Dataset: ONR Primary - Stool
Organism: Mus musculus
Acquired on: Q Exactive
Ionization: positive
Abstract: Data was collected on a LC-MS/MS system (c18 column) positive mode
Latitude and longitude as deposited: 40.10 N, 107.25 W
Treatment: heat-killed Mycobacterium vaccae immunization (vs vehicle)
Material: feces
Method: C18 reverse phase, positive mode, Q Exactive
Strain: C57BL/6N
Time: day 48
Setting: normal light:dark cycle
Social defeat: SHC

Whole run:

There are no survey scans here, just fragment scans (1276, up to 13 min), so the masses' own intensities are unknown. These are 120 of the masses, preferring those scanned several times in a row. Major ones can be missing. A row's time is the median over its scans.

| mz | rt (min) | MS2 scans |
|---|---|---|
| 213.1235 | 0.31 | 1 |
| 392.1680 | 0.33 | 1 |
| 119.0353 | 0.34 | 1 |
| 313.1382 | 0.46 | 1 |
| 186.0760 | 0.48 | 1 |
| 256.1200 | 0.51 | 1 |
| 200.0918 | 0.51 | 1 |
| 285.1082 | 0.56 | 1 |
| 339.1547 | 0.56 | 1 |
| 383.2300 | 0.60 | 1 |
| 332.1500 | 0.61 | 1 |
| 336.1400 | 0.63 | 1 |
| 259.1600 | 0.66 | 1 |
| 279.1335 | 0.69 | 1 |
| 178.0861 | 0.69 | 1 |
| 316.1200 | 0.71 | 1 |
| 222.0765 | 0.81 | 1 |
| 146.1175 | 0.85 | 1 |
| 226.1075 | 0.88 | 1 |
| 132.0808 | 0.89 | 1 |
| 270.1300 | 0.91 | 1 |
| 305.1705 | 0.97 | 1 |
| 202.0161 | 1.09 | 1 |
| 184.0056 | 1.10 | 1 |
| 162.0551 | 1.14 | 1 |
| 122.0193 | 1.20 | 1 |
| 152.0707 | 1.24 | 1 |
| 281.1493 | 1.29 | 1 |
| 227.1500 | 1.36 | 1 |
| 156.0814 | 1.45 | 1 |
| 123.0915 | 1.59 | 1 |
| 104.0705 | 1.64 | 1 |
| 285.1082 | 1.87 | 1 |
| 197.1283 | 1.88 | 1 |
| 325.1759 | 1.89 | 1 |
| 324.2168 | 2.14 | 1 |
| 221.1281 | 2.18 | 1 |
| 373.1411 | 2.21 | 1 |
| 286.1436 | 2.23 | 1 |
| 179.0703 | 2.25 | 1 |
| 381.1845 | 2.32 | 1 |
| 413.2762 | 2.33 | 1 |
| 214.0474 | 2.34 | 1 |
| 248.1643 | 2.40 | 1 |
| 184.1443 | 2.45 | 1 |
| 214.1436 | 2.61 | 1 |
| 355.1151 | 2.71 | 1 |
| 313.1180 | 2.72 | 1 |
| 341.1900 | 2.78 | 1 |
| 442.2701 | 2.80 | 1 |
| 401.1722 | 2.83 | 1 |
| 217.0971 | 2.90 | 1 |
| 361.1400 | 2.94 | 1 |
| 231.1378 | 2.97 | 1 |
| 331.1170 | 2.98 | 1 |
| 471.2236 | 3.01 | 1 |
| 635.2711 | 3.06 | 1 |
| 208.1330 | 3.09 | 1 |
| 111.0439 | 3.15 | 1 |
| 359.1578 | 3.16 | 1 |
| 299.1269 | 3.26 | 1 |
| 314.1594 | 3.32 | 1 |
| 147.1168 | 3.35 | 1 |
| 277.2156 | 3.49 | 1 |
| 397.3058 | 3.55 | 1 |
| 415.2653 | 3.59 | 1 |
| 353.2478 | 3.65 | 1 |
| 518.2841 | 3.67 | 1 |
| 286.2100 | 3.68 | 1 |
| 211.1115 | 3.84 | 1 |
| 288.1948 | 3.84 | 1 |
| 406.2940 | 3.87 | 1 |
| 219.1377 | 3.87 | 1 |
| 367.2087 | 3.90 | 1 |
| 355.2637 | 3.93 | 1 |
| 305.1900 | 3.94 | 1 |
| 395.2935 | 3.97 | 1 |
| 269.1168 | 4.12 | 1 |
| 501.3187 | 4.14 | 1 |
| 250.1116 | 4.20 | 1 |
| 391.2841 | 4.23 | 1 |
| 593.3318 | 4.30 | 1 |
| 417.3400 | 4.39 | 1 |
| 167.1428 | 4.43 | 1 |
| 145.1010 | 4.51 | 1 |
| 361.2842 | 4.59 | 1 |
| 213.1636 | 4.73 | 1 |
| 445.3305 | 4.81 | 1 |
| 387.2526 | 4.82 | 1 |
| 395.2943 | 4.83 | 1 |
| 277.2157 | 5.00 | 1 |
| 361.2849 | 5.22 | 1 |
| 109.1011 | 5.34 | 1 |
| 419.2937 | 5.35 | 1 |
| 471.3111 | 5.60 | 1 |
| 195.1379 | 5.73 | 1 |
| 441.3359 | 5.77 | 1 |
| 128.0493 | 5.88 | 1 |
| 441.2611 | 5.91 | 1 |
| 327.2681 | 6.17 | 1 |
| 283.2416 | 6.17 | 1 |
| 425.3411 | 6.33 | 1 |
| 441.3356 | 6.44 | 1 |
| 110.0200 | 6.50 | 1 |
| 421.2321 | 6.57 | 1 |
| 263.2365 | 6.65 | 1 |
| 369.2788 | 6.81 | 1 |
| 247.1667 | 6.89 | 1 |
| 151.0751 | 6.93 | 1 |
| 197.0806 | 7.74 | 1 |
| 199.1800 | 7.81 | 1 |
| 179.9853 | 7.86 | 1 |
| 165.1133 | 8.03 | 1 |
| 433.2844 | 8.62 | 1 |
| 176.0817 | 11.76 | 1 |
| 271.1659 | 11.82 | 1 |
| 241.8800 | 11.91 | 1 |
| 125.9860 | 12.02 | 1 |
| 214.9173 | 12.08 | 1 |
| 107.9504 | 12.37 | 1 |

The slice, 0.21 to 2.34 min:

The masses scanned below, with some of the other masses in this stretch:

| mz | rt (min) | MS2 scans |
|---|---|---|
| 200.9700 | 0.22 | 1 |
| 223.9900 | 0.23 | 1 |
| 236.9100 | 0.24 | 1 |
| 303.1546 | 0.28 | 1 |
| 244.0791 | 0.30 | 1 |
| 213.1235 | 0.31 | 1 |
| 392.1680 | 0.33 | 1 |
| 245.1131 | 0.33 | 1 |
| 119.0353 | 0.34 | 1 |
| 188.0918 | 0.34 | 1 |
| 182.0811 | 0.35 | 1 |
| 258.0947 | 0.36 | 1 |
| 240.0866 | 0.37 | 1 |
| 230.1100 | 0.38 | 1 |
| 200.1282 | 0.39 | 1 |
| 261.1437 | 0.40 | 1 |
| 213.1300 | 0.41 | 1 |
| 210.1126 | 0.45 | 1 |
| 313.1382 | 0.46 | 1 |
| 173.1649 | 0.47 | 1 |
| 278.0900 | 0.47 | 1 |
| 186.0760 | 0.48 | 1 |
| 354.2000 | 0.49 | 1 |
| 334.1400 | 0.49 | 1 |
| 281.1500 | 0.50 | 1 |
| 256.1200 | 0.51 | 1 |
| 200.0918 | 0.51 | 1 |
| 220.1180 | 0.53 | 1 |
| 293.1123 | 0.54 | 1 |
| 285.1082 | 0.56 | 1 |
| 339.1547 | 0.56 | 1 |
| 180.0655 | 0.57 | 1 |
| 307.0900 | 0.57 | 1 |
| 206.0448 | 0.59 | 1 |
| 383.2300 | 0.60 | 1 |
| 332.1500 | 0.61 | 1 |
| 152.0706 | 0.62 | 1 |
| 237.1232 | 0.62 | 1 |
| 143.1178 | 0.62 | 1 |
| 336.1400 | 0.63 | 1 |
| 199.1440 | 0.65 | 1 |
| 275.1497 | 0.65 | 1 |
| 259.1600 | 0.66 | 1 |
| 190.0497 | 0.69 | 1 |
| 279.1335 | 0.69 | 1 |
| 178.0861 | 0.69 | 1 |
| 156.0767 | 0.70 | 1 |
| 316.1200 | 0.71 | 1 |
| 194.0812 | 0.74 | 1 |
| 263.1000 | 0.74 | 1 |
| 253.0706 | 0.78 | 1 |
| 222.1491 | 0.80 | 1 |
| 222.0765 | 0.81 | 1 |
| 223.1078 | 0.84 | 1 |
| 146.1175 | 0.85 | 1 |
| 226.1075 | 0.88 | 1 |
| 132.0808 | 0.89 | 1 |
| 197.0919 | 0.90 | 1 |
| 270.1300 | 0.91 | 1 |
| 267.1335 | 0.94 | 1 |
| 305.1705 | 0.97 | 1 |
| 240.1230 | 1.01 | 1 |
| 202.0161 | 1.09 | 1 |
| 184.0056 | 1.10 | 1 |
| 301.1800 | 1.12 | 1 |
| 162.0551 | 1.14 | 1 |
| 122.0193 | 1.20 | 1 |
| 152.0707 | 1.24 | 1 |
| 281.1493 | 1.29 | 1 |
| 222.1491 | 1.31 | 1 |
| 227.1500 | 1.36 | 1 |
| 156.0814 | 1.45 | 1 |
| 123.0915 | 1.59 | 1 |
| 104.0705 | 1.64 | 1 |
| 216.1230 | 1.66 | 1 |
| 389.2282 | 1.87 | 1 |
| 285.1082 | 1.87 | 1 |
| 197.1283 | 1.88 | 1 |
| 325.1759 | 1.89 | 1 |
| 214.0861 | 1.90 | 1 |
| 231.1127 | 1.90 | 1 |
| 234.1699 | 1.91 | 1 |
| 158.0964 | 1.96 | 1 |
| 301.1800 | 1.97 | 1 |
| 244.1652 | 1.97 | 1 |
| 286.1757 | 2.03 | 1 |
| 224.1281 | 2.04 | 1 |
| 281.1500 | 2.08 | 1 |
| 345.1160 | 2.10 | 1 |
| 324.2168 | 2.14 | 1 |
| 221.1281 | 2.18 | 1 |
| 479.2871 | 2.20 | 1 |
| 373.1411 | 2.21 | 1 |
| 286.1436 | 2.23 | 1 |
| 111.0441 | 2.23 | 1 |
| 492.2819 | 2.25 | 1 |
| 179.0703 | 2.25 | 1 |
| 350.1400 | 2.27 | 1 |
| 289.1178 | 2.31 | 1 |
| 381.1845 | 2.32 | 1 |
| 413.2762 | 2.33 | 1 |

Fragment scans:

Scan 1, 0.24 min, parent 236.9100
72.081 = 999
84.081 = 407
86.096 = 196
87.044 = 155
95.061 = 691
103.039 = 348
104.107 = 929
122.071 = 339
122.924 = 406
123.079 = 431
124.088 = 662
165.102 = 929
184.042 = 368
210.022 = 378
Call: No confident formula. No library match.

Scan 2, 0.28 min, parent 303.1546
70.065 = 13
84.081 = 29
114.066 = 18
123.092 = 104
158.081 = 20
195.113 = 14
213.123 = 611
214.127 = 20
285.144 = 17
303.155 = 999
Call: C13H23N2O6+; most likely C13H22N2O6 as [M+H]+. No structure assigned. Confidence 0.73.
Peaks:
- 303.155 = C13H23N2O6+ (precursor)
- 213.123 = C10H17N2O3+ (C3H6O3 lost)
- 123.092 = C7H11N2+ (C6H12O6 lost)
- 84.081 = C5H10N+
Candidates for C13H22N2O6 [M+H]+, with the chance of each:
- Palythinol, COC1=C(NC(C)CO)CC(O)(CO)CC1=NCC(=O)O: 16%
- COC1=C(NCCO)CC(O)(CO)CC1=[N+](C)CC(=O)[O-]: 6%
- none of these: 78%

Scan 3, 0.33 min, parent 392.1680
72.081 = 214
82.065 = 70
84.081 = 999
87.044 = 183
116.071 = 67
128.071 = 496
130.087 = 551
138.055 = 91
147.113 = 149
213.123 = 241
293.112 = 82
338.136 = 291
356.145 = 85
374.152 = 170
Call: Precursor loses 3 H2O to 338.136. Small ions: 147.113 C6H15N2O2+, 130.087 C6H12NO2+, 128.071 C6H10NO2+, 116.071 C5H10NO2+, 87.044 C4H7O2+, 84.081 C5H10N+, 82.065 C5H8N+, 72.081 C4H10N+. Often a marker: 84.081 (lysine or pipecolate immonium); isomers are possible. No confident formula. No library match.

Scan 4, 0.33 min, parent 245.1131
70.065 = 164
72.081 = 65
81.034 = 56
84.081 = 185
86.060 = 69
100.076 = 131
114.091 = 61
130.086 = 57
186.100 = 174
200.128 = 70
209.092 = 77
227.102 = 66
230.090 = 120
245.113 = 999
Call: C10H17N2O5+; most likely C10H16N2O5 as [M+H]+. No structure assigned. Confidence 0.95. Likely class: Carboxylic acids and derivatives.
Peaks:
- 245.113 = C10H17N2O5+ (precursor)
- 230.090 = C9H14N2O5+•
- 227.102 = C10H15N2O4+ (H2O lost)
- 209.092 = C10H13N2O3+ (2 H2O lost)
- 130.086 = C6H12NO2+ (C4H5NO3 lost)
- 114.091 = C6H12NO+ (C4H5NO4 lost)
- 100.076 = C5H10NO+ (C5H7NO4 lost)
- 86.060 = C4H8NO+ (C6H9NO4 lost)
- 84.081 = C5H10N+ (C5H7NO5 lost)
- 81.034 = C5H5O+ (C5H12N2O4 lost)
- 72.081 = C4H10N+ (C6H7NO5 lost)
- 70.065 = C4H8N+ (C6H9NO5 lost)
Candidates for C10H16N2O5 [M+H]+, with the chance of each:
- Palythine, COC1=C(N)CC(O)(CO)CC1=NCC(=O)O: 14%
- Prolylglutamic acid, O=C(O)CCC(NC(=O)C1CCCN1)C(=O)O: 7%
- none of these: 79%

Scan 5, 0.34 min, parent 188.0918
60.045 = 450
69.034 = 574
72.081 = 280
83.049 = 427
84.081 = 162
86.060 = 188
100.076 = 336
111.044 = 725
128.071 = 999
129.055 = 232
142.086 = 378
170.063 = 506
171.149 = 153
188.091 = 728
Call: Ion formula C8H14NO4+; adduct and structure open. Confidence 0.99.
Peaks:
- 188.091 = C8H14NO4+ (precursor)
- 142.086 = C7H12NO2+ (CH2O2 lost)
- 129.055 = C6H9O3+ (C2H5NO lost)
- 128.071 = C6H10NO2+ (C2H4O2 lost)
- 111.044 = C6H7O2+ (C2H7NO2 lost)
- 100.076 = C5H10NO+ (C3H4O3 lost)
- 86.060 = C4H8NO+ (C4H6O3 lost)
- 84.081 = C5H10N+ (C3H4O4 lost)
- 83.049 = C5H7O+ (C3H7NO3 lost)
- 72.081 = C4H10N+ (C4H4O4 lost)
- 69.034 = C4H5O+ (C4H9NO3 lost)
- 60.045 = C2H6NO+ (C6H8O3 lost)

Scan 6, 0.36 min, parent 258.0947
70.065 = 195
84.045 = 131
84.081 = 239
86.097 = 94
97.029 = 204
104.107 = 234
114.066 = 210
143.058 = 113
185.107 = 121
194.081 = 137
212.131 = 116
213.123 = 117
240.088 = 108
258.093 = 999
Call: Ion formula C9H17NNaO6+; adduct and structure open. Another ion of the same compound would help confirm this. Confidence 0.92.
Peaks:
- 258.093 = C9H17NNaO6+ (precursor)
- 104.107 = C5H14NO+ (C4H3NaO5 lost)
- 97.029 = C5H5O2+
- 86.097 = C5H12N+ (C4H5NaO6 lost)
- 84.081 = C5H10N+ (C4H7NaO6 lost)
- 84.045 = C4H6NO+ (C5H11NaO5 lost)
- 70.065 = C4H8N+ (C5H9NaO6 lost)

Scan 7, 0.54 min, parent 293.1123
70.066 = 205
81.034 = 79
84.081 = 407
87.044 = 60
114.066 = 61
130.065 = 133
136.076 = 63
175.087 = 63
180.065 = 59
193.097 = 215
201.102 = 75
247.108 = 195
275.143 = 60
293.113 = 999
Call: C14H17N2O5+; most likely C14H16N2O5 as [M+H]+. No structure assigned. Confidence 0.81. Likely class: Carboxylic acids and derivatives.
Peaks:
- 293.113 = C14H17N2O5+ (precursor)
- 247.108 = C13H15N2O3+ (CH2O2 lost)
- 201.102 = C12H13N2O+ (C2H4O4 lost)
- 193.097 = C10H13N2O2+ (C4H4O3 lost)
- 180.065 = C9H10NO3+ (C5H7NO2 lost)
- 175.087 = C10H11N2O+ (C4H6O4 lost)
- 136.076 = C8H10NO+ (C6H7NO4 lost)
- 130.065 = C9H8N+ (C5H9NO5 lost)
- 87.044 = C4H7O2+
- 84.081 = C5H10N+
- 81.034 = C5H5O+
- 70.066 = C4H8N+

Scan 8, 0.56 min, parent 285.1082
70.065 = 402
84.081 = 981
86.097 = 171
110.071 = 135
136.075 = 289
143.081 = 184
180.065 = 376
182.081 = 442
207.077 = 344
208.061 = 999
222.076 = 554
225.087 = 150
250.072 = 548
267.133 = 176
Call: Ion formula probably C12H17N2O6+. Confidence 0.87.
Peaks:
- 250.072 = C12H12NO5+ (H2O + NH3 lost)
- 225.087 = C10H13N2O4+ (C2H4O2 lost)
- 222.076 = C11H12NO4+ (CH5NO2 lost)
- 208.061 = C10H10NO4+ (C2H7NO2 lost)
- 207.077 = C10H11N2O3+ (C2H6O3 lost)
- 182.081 = C9H12NO3+ (C3H5NO3 lost)
- 180.065 = C9H10NO3+ (C3H7NO3 lost)
- 143.081 = C6H11N2O2+ (C6H6O4 lost)
- 136.075 = C8H10NO+ (C4H7NO5 lost)
- 86.097 = C5H12N+ (C7H5NO6 lost)
- 84.081 = C5H10N+
- 70.065 = C4H8N+

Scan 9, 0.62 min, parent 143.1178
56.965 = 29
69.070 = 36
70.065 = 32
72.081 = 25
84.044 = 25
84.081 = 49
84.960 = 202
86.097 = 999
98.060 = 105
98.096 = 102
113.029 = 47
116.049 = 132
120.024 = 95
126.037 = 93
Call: Ion formula C7H15N2O+; adduct and structure open. Confidence 1.00. Likely class: Carboxylic acids and derivatives. May be an in-source fragment.
Peaks:
- 98.096 = C6H12N+ (CH3NO lost)
- 98.060 = C5H8NO+ (C2H7N lost)
- 86.097 = C5H12N+ (C2H3NO lost)
- 84.081 = C5H10N+ (C2H5NO lost)

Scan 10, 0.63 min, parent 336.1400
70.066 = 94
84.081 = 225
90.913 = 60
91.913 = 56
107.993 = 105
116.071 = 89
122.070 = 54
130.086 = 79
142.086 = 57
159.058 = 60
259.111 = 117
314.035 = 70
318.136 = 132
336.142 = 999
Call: Small ions: 130.086 C6H12NO2+, 116.071 C5H10NO2+, 84.081 C5H10N+, 70.066 C4H8N+. Often a marker: 84.081 (lysine or pipecolate immonium), 70.066 (proline immonium); isomers are possible. No confident formula. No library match.

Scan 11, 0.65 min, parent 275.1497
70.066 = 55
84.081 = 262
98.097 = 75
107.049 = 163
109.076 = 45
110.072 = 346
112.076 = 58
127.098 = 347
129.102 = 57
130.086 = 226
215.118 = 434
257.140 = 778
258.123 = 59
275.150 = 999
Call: Ion formula C14H19N4O2+; adduct and structure open. Confidence 0.97.
Peaks:
- 275.150 = C14H19N4O2+ (precursor)
- 258.123 = C14H16N3O2+ (NH3 lost)
- 257.140 = C14H17N4O+ (H2O lost)
- 215.118 = C13H15N2O+ (CH4N2O lost)
- 130.086 = C6H12NO2+ (C8H7N3 lost)
- 127.098 = C5H11N4+ (C9H8O2 lost)
- 110.072 = C5H8N3+ (C9H11NO2 lost)
- 109.076 = C6H9N2+ (C8H10N2O2 lost)
- 107.049 = C7H7O+ (C7H12N4O lost)
- 98.097 = C6H12N+ (C8H7N3O2 lost)
- 84.081 = C5H10N+ (C9H9N3O2 lost)
- 70.066 = C4H8N+

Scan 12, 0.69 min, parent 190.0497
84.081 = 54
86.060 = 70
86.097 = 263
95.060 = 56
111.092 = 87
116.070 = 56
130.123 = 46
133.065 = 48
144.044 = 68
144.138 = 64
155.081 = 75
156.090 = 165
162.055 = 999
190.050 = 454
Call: C10H8NO3+; most likely C10H7NO3 as [M+H]+. No structure assigned. Confidence 0.94.
Peaks:
- 190.050 = C10H8NO3+ (precursor)
- 162.055 = C9H8NO2+ (CO lost)
- 144.044 = C9H6NO+ (CH2O2 lost)

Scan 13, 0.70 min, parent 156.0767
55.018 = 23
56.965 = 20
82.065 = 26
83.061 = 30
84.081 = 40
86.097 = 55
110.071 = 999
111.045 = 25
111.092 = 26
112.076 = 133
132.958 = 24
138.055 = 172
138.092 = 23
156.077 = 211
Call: C6H9N3O2, seen as [M+H]+; assigned to histidine, NC(Cc1c[nH]cn1)C(=O)O. Confidence 0.90. Likely class: Carboxylic acids and derivatives.
Peaks:
- 156.077 = C6H10N3O2+ (precursor)
- 110.071 = C5H8N3+ histidine immonium
- 84.081 = C5H10N+ (CN2O2 lost)
Candidates for C6H9N3O2 [M+H]+, with the chance of each:
- histidine, NC(Cc1c[nH]cn1)C(=O)O: 90%
- none of these: 10%

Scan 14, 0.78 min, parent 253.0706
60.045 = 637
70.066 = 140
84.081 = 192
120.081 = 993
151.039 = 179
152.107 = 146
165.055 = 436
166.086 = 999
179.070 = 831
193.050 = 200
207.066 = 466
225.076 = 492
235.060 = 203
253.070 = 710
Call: Precursor loses H2O to 235.060, CO to 225.076, CH2O2 to 207.066, C2H2O3 to 179.070. Small ions: 70.066 C4H8N+, 60.045 C2H6NO+. No confident formula. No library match.

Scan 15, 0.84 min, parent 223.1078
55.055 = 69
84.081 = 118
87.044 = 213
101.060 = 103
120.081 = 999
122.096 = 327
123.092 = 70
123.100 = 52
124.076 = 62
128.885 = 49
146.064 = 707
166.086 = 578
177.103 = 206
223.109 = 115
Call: Glycyl-phenylalanine, NCC(=O)NC(Cc1ccccc1)C(=O)O or a close isomer (C11H14N2O3, [M+H]+). Confidence 0.91. Likely class: Carboxylic acids and derivatives.
Peaks:
- 223.109 = C11H15N2O3+ (precursor)
- 177.103 = C10H13N2O+ (CH2O2 lost)
- 166.086 = C9H12NO2+ (C2H3NO lost)
- 124.076 = C7H10NO+ (C4H5NO2 lost)
- 123.092 = C7H11N2+ (C4H4O3 lost)
- 122.096 = C8H12N+ (C3H3NO3 lost)
- 120.081 = C8H10N+ (C3H5NO3 lost)
- 101.060 = C5H9O2+ (C6H6N2O lost)
- 87.044 = C4H7O2+ (C7H8N2O lost)
- 84.081 = C5H10N+ (C6H5NO3 lost)
- 55.055 = C4H7+ (C7H8N2O3 lost)

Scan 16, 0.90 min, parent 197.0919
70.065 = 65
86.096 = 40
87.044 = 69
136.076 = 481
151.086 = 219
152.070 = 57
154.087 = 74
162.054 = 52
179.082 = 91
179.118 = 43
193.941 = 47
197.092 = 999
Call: Ion formula C9H13N2O3+; adduct and structure open. Confidence 1.00.
Peaks:
- 197.092 = C9H13N2O3+ (precursor)
- 179.082 = C9H11N2O2+ (H2O lost)
- 162.054 = C9H8NO2+ (H2O + NH3 lost)
- 154.087 = C8H12NO2+ (HNCO lost)
- 152.070 = C8H10NO2+ (CH3NO lost)
- 151.086 = C8H11N2O+ (CH2O2 lost)
- 136.076 = C8H10NO+ (CH3NO2 lost)
- 87.044 = C4H7O2+ (C5H6N2O lost)
- 70.065 = C4H8N+ (C5H5NO3 lost)

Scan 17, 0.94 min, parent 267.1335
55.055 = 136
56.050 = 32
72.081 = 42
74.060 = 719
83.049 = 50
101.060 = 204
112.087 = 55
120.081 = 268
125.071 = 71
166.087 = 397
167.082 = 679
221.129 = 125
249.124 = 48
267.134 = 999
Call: C13H19N2O4+; most likely C13H18N2O4 as [M+H]+. No structure assigned. Confidence 0.97. Likely class: Carboxylic acids and derivatives.
Peaks:
- 267.134 = C13H19N2O4+ (precursor)
- 249.124 = C13H17N2O3+ (H2O lost)
- 221.129 = C12H17N2O2+ (CH2O2 lost)
- 167.082 = C8H11N2O2+ (C5H8O2 lost)
- 166.087 = C9H12NO2+ (C4H7NO2 lost)
- 125.071 = C6H9N2O+ (C7H10O3 lost)
- 120.081 = C8H10N+ (C5H9NO4 lost)
- 101.060 = C5H9O2+ (C8H10N2O2 lost)
- 83.049 = C5H7O+ (C8H12N2O3 lost)
- 74.060 = C3H8NO+ (C10H11NO3 lost)
- 72.081 = C4H10N+ (C9H9NO4 lost)
- 56.050 = C3H6N+
- 55.055 = C4H7+

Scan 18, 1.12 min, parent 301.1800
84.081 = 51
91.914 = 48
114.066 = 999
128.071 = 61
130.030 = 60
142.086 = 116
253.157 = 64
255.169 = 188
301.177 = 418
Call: Small ions: 114.066 C4H8N3O+, 84.081 C5H10N+. No confident formula. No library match.

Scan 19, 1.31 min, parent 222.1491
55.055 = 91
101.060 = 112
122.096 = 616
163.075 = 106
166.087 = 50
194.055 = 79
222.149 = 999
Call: Ion formula C13H20NO2+; adduct and structure open. Confidence 1.00.
Peaks:
- 222.149 = C13H20NO2+ (precursor)
- 166.087 = C9H12NO2+ (C4H8 lost)
- 163.075 = C10H11O2+ (C3H9N lost)
- 122.096 = C8H12N+ (C5H8O2 lost)
- 101.060 = C5H9O2+ (C8H11N lost)
- 55.055 = C4H7+ (C9H13NO2 lost)

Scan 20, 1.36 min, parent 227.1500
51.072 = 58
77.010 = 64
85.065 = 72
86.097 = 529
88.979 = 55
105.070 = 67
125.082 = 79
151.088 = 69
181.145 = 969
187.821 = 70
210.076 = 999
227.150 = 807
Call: C10H19N4O2+; most likely C10H18N4O2 as [M+H]+. No structure assigned. Confidence 0.97. Likely class: Carboxylic acids and derivatives.
Peaks:
- 227.150 = C10H19N4O2+ (precursor)
- 181.145 = C9H17N4+ (CH2O2 lost)
- 125.082 = C5H9N4+ (C5H10O2 lost)
- 105.070 = C8H9+ (C2H10N4O2 lost)
- 86.097 = C5H12N+ (C5H7N3O2 lost)
- 85.065 = C5H9O+ (C5H10N4O lost)
Candidates for C10H18N4O2 [M+H]+, with the chance of each:
- CC(C)CC(NCc1cn(C)nn1)C(=O)O: 32%
- CC(C)CC(NCc1ncnn1C)C(=O)O: 3%
- none of these: 65%

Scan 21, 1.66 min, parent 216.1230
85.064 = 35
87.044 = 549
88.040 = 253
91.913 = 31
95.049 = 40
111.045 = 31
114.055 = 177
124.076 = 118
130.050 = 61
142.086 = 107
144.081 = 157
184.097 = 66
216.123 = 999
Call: Ion formula C10H18NO4+; adduct and structure open. Confidence 0.97. Likely class: Carboxylic acids and derivatives.
Peaks:
- 216.123 = C10H18NO4+ (precursor)
- 184.097 = C9H14NO3+ (CH4O lost)
- 144.081 = C10H10N+
- 142.086 = C7H12NO2+ (C3H6O2 lost)
- 130.050 = C5H8NO3+ (C5H10O lost)
- 124.076 = C7H10NO+ (C3H8O3 lost)
- 114.055 = C5H8NO2+ (C5H10O2 lost)
- 111.045 = C6H7O2+ (C4H11NO2 lost)
- 95.049 = C6H7O+ (C4H11NO3 lost)
- 88.040 = C3H6NO2+ (C7H12O2 lost)
- 87.044 = C4H7O2+ (C6H11NO2 lost)
- 85.064 = C5H9O+ (C5H9NO3 lost)

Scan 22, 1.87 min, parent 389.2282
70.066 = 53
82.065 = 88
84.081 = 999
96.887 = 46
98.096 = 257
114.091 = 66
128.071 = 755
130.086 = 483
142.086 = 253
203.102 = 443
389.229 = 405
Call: C18H33N2O7+; most likely C18H32N2O7 as [M+H]+. No structure assigned. Confidence 0.94. Likely class: Carboxylic acids and derivatives.
Peaks:
- 389.229 = C18H33N2O7+ (precursor)
- 203.102 = C8H15N2O4+ (C10H18O3 lost)
- 142.086 = C7H12NO2+
- 130.086 = C6H12NO2+
- 128.071 = C6H10NO2+
- 114.091 = C6H12NO+
- 98.096 = C6H12N+
- 84.081 = C5H10N+
- 82.065 = C5H8N+
- 70.066 = C4H8N+

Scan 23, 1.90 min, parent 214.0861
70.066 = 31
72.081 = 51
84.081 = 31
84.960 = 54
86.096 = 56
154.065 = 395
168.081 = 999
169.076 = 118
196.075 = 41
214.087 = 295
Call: Ion formula C13H12NO2+; adduct and structure open. Confidence 0.99.
Peaks:
- 214.087 = C13H12NO2+ (precursor)
- 196.075 = C13H10NO+ (H2O lost)
- 168.081 = C12H10N+ (CH2O2 lost)
- 154.065 = C11H8N+ (C2H4O2 lost)

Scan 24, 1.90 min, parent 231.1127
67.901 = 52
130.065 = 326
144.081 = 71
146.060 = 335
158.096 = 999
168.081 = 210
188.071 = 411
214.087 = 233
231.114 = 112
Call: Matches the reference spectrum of Tetrahydroharman-3-carboxylic acid. Formula C13H14N2O2, ion [M+H]+, structure CC1NC(C(=O)O)Cc2c1[nH]c1ccccc21. No standard was run, so an isomer is possible. Belongs to Harmala alkaloids.
Peaks:
- 231.114 = C13H15N2O2+ (precursor)
- 214.087 = C13H12NO2+ (NH3 lost)
- 188.071 = C11H10NO2+ (C2H5N lost)
- 168.081 = C12H10N+ (CH5NO2 lost)
- 158.096 = C11H12N+ (C2H3NO2 lost)
- 146.060 = C9H8NO+ (C4H7NO lost)
- 144.081 = C10H10N+ (C3H5NO2 lost)
- 130.065 = C9H8N+ indolylmethyl (quinolinium)

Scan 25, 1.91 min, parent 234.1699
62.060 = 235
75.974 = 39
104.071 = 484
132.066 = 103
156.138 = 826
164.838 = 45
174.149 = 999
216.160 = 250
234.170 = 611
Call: C11H24NO4+; most likely C11H23NO4 as [M+H]+. No structure assigned. Confidence 0.96.
Peaks:
- 234.170 = C11H24NO4+ (precursor)
- 216.160 = C11H22NO3+ (H2O lost)
- 174.149 = C9H20NO2+ (C2H4O2 lost)
- 156.138 = C9H18NO+ (C2H6O3 lost)
- 132.066 = C5H10NO3+ (C6H14O lost)
- 104.071 = C4H10NO2+ (C7H14O2 lost)
- 62.060 = C2H8NO+ (C9H16O3 lost)
Candidates for C11H23NO4 [M+H]+, with the chance of each:
- CCCCCC(O)C(CC(=O)O)NCCO (in silico): 10%
- none of these: 90%

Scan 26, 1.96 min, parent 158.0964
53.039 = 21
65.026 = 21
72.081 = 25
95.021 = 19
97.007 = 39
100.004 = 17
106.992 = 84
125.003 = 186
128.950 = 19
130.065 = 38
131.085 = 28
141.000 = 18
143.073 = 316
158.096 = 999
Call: Ion formula C11H12N+; adduct and structure open. May be an in-source fragment. Confidence 0.95.
Peaks:
- 158.096 = C11H12N+ (precursor)
- 143.073 = C10H9N+•
- 131.085 = C10H11+ (HCN lost)
- 130.065 = C9H8N+ (C2H4 lost)
- 53.039 = C4H5+ (C7H7N lost)

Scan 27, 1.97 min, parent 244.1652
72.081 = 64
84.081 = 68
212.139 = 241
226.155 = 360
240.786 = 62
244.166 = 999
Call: Ion formula probably C11H22N3O3+. Confidence 0.85.
Peaks:
- 244.166 = C11H22N3O3+ (precursor)
- 226.155 = C11H20N3O2+ (H2O lost)
- 212.139 = C10H18N3O2+ (CH4O lost)
- 84.081 = C5H10N+ (C6H12N2O3 lost)
- 72.081 = C4H10N+ (C7H12N2O3 lost)

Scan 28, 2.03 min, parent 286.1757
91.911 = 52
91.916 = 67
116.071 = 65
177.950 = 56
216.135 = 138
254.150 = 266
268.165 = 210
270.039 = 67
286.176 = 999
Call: C13H24N3O4+; most likely C13H23N3O4 as [M+H]+. No structure assigned. Confidence 0.71.
Peaks:
- 286.176 = C13H24N3O4+ (precursor)
- 268.165 = C13H22N3O3+ (H2O lost)
- 254.150 = C12H20N3O3+ (CH4O lost)
- 216.135 = C9H18N3O3+ (C4H6O lost)
- 116.071 = C5H10NO2+ (C8H14N2O2 lost)
Candidates for C13H23N3O4 [M+H]+, with the chance of each:
- COC(CNC(=O)N(CCC#N)CC(C)C)CC(=O)O: 39%
- none of these: 61%

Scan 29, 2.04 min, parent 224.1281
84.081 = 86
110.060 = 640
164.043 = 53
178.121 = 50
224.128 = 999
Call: Ion formula C12H18NO3+; adduct and structure open. Confidence 0.99.
Peaks:
- 224.128 = C12H18NO3+ (precursor)
- 110.060 = C6H8NO+ (C6H10O2 lost)
- 84.081 = C5H10N+ (C7H8O3 lost)

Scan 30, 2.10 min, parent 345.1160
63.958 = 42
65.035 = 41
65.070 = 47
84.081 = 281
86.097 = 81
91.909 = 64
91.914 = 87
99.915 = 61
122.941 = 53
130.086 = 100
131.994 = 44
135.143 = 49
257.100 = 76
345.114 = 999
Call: Small ions: 130.086 C6H12NO2+, 86.097 C5H12N+, 84.081 C5H10N+. Often a marker: 86.097 (leucine or isoleucine immonium), 84.081 (lysine or pipecolate immonium); isomers are possible. No confident formula. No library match.

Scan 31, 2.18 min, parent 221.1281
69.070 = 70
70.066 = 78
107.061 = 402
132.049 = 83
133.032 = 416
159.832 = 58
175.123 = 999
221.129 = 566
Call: Ion formula C12H17N2O2+; adduct and structure open. Confidence 0.99.
Peaks:
- 221.129 = C12H17N2O2+ (precursor)
- 175.123 = C11H15N2+ (CH2O2 lost)
- 107.061 = C6H7N2+ (C6H10O2 lost)
- 70.066 = C4H8N+ (C8H9NO2 lost)
- 69.070 = C5H9+ (C7H8N2O2 lost)

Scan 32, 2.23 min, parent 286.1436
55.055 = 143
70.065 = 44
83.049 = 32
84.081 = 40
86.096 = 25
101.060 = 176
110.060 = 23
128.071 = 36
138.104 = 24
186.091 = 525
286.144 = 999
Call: Ion formula C17H20NO3+; adduct and structure open. Confidence 1.00.
Peaks:
- 286.144 = C17H20NO3+ (precursor)
- 186.091 = C12H12NO+ (C5H8O2 lost)
- 128.071 = C6H10NO2+ (C11H10O lost)
- 110.060 = C6H8NO+ (C11H12O2 lost)
- 101.060 = C5H9O2+ (C12H11NO lost)
- 86.096 = C5H12N+
- 84.081 = C5H10N+
- 83.049 = C5H7O+
- 70.065 = C4H8N+
- 55.055 = C4H7+

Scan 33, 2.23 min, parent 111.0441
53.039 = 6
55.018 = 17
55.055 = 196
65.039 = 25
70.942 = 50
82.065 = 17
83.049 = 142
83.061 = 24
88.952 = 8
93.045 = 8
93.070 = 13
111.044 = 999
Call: Ion formula C6H7O2+; adduct and structure open. Confidence 1.00.
Peaks:
- 111.044 = C6H7O2+ (precursor)
- 83.049 = C5H7O+ (CO lost)
- 65.039 = C5H5+ (CH2O2 lost)
- 55.055 = C4H7+ (C2O2 lost)
- 55.018 = C3H3O+ (C3H4O lost)

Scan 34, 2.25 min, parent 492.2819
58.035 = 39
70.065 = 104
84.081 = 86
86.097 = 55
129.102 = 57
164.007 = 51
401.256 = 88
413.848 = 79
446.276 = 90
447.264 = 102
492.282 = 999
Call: C24H38N5O6+; most likely C24H37N5O6 as [M+H]+. No structure assigned. Confidence 0.70.
Peaks:
- 492.282 = C24H38N5O6+ (precursor)
- 446.276 = C23H36N5O4+ (CH2O2 lost)
- 401.256 = C22H33N4O3+ (C2H5NO3 lost)
- 129.102 = C6H13N2O+
- 86.097 = C5H12N+
- 84.081 = C5H10N+
- 70.065 = C4H8N+
Candidates for C24H37N5O6 [M+H]+, with the chance of each:
- O=COCN1CCCN2CCN(CC(=O)O)CCCN(CC1)CC(Cc1ccc([N+](=O)[O-])cc1)C2: 35%
- none of these: 65%

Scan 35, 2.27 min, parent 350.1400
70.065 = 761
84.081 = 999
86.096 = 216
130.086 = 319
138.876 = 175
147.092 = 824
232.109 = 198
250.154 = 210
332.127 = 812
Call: Small ions: 147.092 C9H11N2+, 130.086 C6H12NO2+, 86.096 C5H12N+, 84.081 C5H10N+, 70.065 C4H8N+. Often a marker: 86.096 (leucine or isoleucine immonium), 84.081 (lysine or pipecolate immonium), 70.065 (proline immonium); isomers are possible. No confident formula. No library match.

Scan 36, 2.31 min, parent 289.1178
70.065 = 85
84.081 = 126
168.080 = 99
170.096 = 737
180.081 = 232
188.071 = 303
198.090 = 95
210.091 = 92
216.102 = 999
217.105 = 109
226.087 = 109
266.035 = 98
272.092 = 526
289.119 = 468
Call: Ion formula C15H17N2O4+; adduct and structure open. Confidence 1.00. Likely class: Harmala alkaloids.
Peaks:
- 289.119 = C15H17N2O4+ (precursor)
- 272.092 = C15H14NO4+ (NH3 lost)
- 226.087 = C14H12NO2+ (CH5NO2 lost)
- 216.102 = C13H14NO2+ (C2H3NO2 lost)
- 210.091 = C14H12NO+ (CH5NO3 lost)
- 198.090 = C13H12NO+ (C2H5NO3 lost)
- 188.071 = C11H10NO2+ (C4H7NO2 lost)
- 180.081 = C13H10N+ (C2H7NO4 lost)
- 170.096 = C12H12N+ (C3H5NO4 lost)
- 168.080 = C12H10N+ (C3H7NO4 lost)
- 84.081 = C5H10N+
- 70.065 = C4H8N+

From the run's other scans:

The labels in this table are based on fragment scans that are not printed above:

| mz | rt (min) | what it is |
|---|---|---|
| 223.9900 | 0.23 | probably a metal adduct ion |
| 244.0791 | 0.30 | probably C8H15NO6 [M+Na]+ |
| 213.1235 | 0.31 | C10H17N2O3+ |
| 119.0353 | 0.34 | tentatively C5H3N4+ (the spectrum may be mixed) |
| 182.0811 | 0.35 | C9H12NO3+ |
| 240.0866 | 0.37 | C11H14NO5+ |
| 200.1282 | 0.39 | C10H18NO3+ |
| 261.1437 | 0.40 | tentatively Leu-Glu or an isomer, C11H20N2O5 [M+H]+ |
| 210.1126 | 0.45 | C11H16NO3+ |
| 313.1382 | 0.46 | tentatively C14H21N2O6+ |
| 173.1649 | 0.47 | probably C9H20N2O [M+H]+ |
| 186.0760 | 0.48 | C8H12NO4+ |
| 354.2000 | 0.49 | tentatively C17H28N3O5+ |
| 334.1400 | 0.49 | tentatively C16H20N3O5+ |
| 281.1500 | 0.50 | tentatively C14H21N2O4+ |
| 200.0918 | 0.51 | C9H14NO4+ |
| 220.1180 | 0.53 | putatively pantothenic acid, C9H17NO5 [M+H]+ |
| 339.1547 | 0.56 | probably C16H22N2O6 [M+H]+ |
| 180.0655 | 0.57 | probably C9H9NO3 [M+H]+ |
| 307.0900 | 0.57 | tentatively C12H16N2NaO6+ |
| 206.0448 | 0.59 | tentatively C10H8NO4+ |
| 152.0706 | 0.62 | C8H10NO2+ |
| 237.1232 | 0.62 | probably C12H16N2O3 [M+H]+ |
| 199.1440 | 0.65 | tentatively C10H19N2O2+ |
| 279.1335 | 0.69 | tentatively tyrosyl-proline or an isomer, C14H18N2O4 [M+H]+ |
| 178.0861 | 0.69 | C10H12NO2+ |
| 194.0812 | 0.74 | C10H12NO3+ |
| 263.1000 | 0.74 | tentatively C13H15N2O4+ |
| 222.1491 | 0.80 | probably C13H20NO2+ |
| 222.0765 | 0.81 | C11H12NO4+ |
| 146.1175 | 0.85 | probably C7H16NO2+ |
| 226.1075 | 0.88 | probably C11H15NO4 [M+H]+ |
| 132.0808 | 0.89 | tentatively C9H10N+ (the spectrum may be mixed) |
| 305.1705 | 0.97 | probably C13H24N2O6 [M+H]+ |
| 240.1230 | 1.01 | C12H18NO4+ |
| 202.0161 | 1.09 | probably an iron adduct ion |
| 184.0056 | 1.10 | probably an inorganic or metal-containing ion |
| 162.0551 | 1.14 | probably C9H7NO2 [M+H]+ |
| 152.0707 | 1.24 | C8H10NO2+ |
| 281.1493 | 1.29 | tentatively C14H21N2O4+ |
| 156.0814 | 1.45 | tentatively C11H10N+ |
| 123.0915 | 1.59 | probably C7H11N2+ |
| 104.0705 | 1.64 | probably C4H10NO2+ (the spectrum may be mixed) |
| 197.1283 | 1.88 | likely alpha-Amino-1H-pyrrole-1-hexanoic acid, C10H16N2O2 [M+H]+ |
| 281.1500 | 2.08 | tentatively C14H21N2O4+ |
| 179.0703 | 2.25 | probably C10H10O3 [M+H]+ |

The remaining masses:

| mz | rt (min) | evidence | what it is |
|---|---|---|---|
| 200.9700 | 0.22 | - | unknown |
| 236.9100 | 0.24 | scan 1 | unknown |
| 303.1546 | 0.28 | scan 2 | probably C13H22N2O6 [M+H]+ |
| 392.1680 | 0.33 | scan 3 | unknown |
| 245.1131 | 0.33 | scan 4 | probably C10H16N2O5 [M+H]+ |
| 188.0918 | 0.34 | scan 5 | C8H14NO4+ |
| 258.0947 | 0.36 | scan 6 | probably C9H17NNaO6+ |
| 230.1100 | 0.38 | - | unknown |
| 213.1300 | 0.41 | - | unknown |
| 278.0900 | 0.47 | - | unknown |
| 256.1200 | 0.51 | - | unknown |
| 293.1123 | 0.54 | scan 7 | probably C14H16N2O5 [M+H]+ |
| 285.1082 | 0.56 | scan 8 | tentatively C12H17N2O6+ |
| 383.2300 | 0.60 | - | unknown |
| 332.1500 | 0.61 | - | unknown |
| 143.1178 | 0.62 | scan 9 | C7H15N2O+ |
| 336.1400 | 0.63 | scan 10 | unknown |
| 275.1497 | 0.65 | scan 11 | C14H19N4O2+ |
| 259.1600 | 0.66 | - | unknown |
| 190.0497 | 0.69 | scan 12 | probably C10H7NO3 [M+H]+ |
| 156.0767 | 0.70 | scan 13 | histidine, C6H9N3O2 [M+H]+ |
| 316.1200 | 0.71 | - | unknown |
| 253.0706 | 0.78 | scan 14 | unknown |
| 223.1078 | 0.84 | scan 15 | Glycyl-phenylalanine or an isomer, C11H14N2O3 [M+H]+ |
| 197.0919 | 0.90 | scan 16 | C9H13N2O3+ |
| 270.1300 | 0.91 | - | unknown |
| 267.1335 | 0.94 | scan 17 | probably C13H18N2O4 [M+H]+ |
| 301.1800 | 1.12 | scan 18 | unknown |
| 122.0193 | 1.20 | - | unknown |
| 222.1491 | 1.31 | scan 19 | C13H20NO2+ |
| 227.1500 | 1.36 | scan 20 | probably C10H18N4O2 [M+H]+ |
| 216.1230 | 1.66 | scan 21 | C10H18NO4+ |
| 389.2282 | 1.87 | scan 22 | probably C18H32N2O7 [M+H]+ |
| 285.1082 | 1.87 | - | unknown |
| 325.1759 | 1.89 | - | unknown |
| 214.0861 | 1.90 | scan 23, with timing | probably [M+H-NH3]+ of the molecule that gives 231.1127 (putatively Tetrahydroharman-3-carboxylic acid) |
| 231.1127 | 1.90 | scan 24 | putatively Tetrahydroharman-3-carboxylic acid, C13H14N2O2 [M+H]+ |
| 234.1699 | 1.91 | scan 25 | probably C11H23NO4 [M+H]+ |
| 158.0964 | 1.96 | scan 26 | C11H12N+ |
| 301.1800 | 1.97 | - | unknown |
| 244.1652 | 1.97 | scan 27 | tentatively C11H22N3O3+ |
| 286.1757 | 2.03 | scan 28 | probably C13H23N3O4 [M+H]+ |
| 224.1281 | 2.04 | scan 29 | C12H18NO3+ |
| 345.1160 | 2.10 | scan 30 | unknown |
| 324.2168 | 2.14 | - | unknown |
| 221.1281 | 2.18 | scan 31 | C12H17N2O2+ |
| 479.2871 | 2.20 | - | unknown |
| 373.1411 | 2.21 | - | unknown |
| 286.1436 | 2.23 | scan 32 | C17H20NO3+ |
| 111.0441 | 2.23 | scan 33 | C6H7O2+ |
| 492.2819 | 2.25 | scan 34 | probably C24H37N5O6 [M+H]+ |
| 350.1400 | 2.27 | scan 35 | unknown |
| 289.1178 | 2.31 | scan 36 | C15H17N2O4+ |
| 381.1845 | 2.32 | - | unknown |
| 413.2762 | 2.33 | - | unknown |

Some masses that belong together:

- At 1.90 min, 2 masses probably come from one molecule, putatively Tetrahydroharman-3-carboxylic acid (C13H14N2O2): 231.1127 [M+H]+ and 214.0861 [M+H-NH3]+.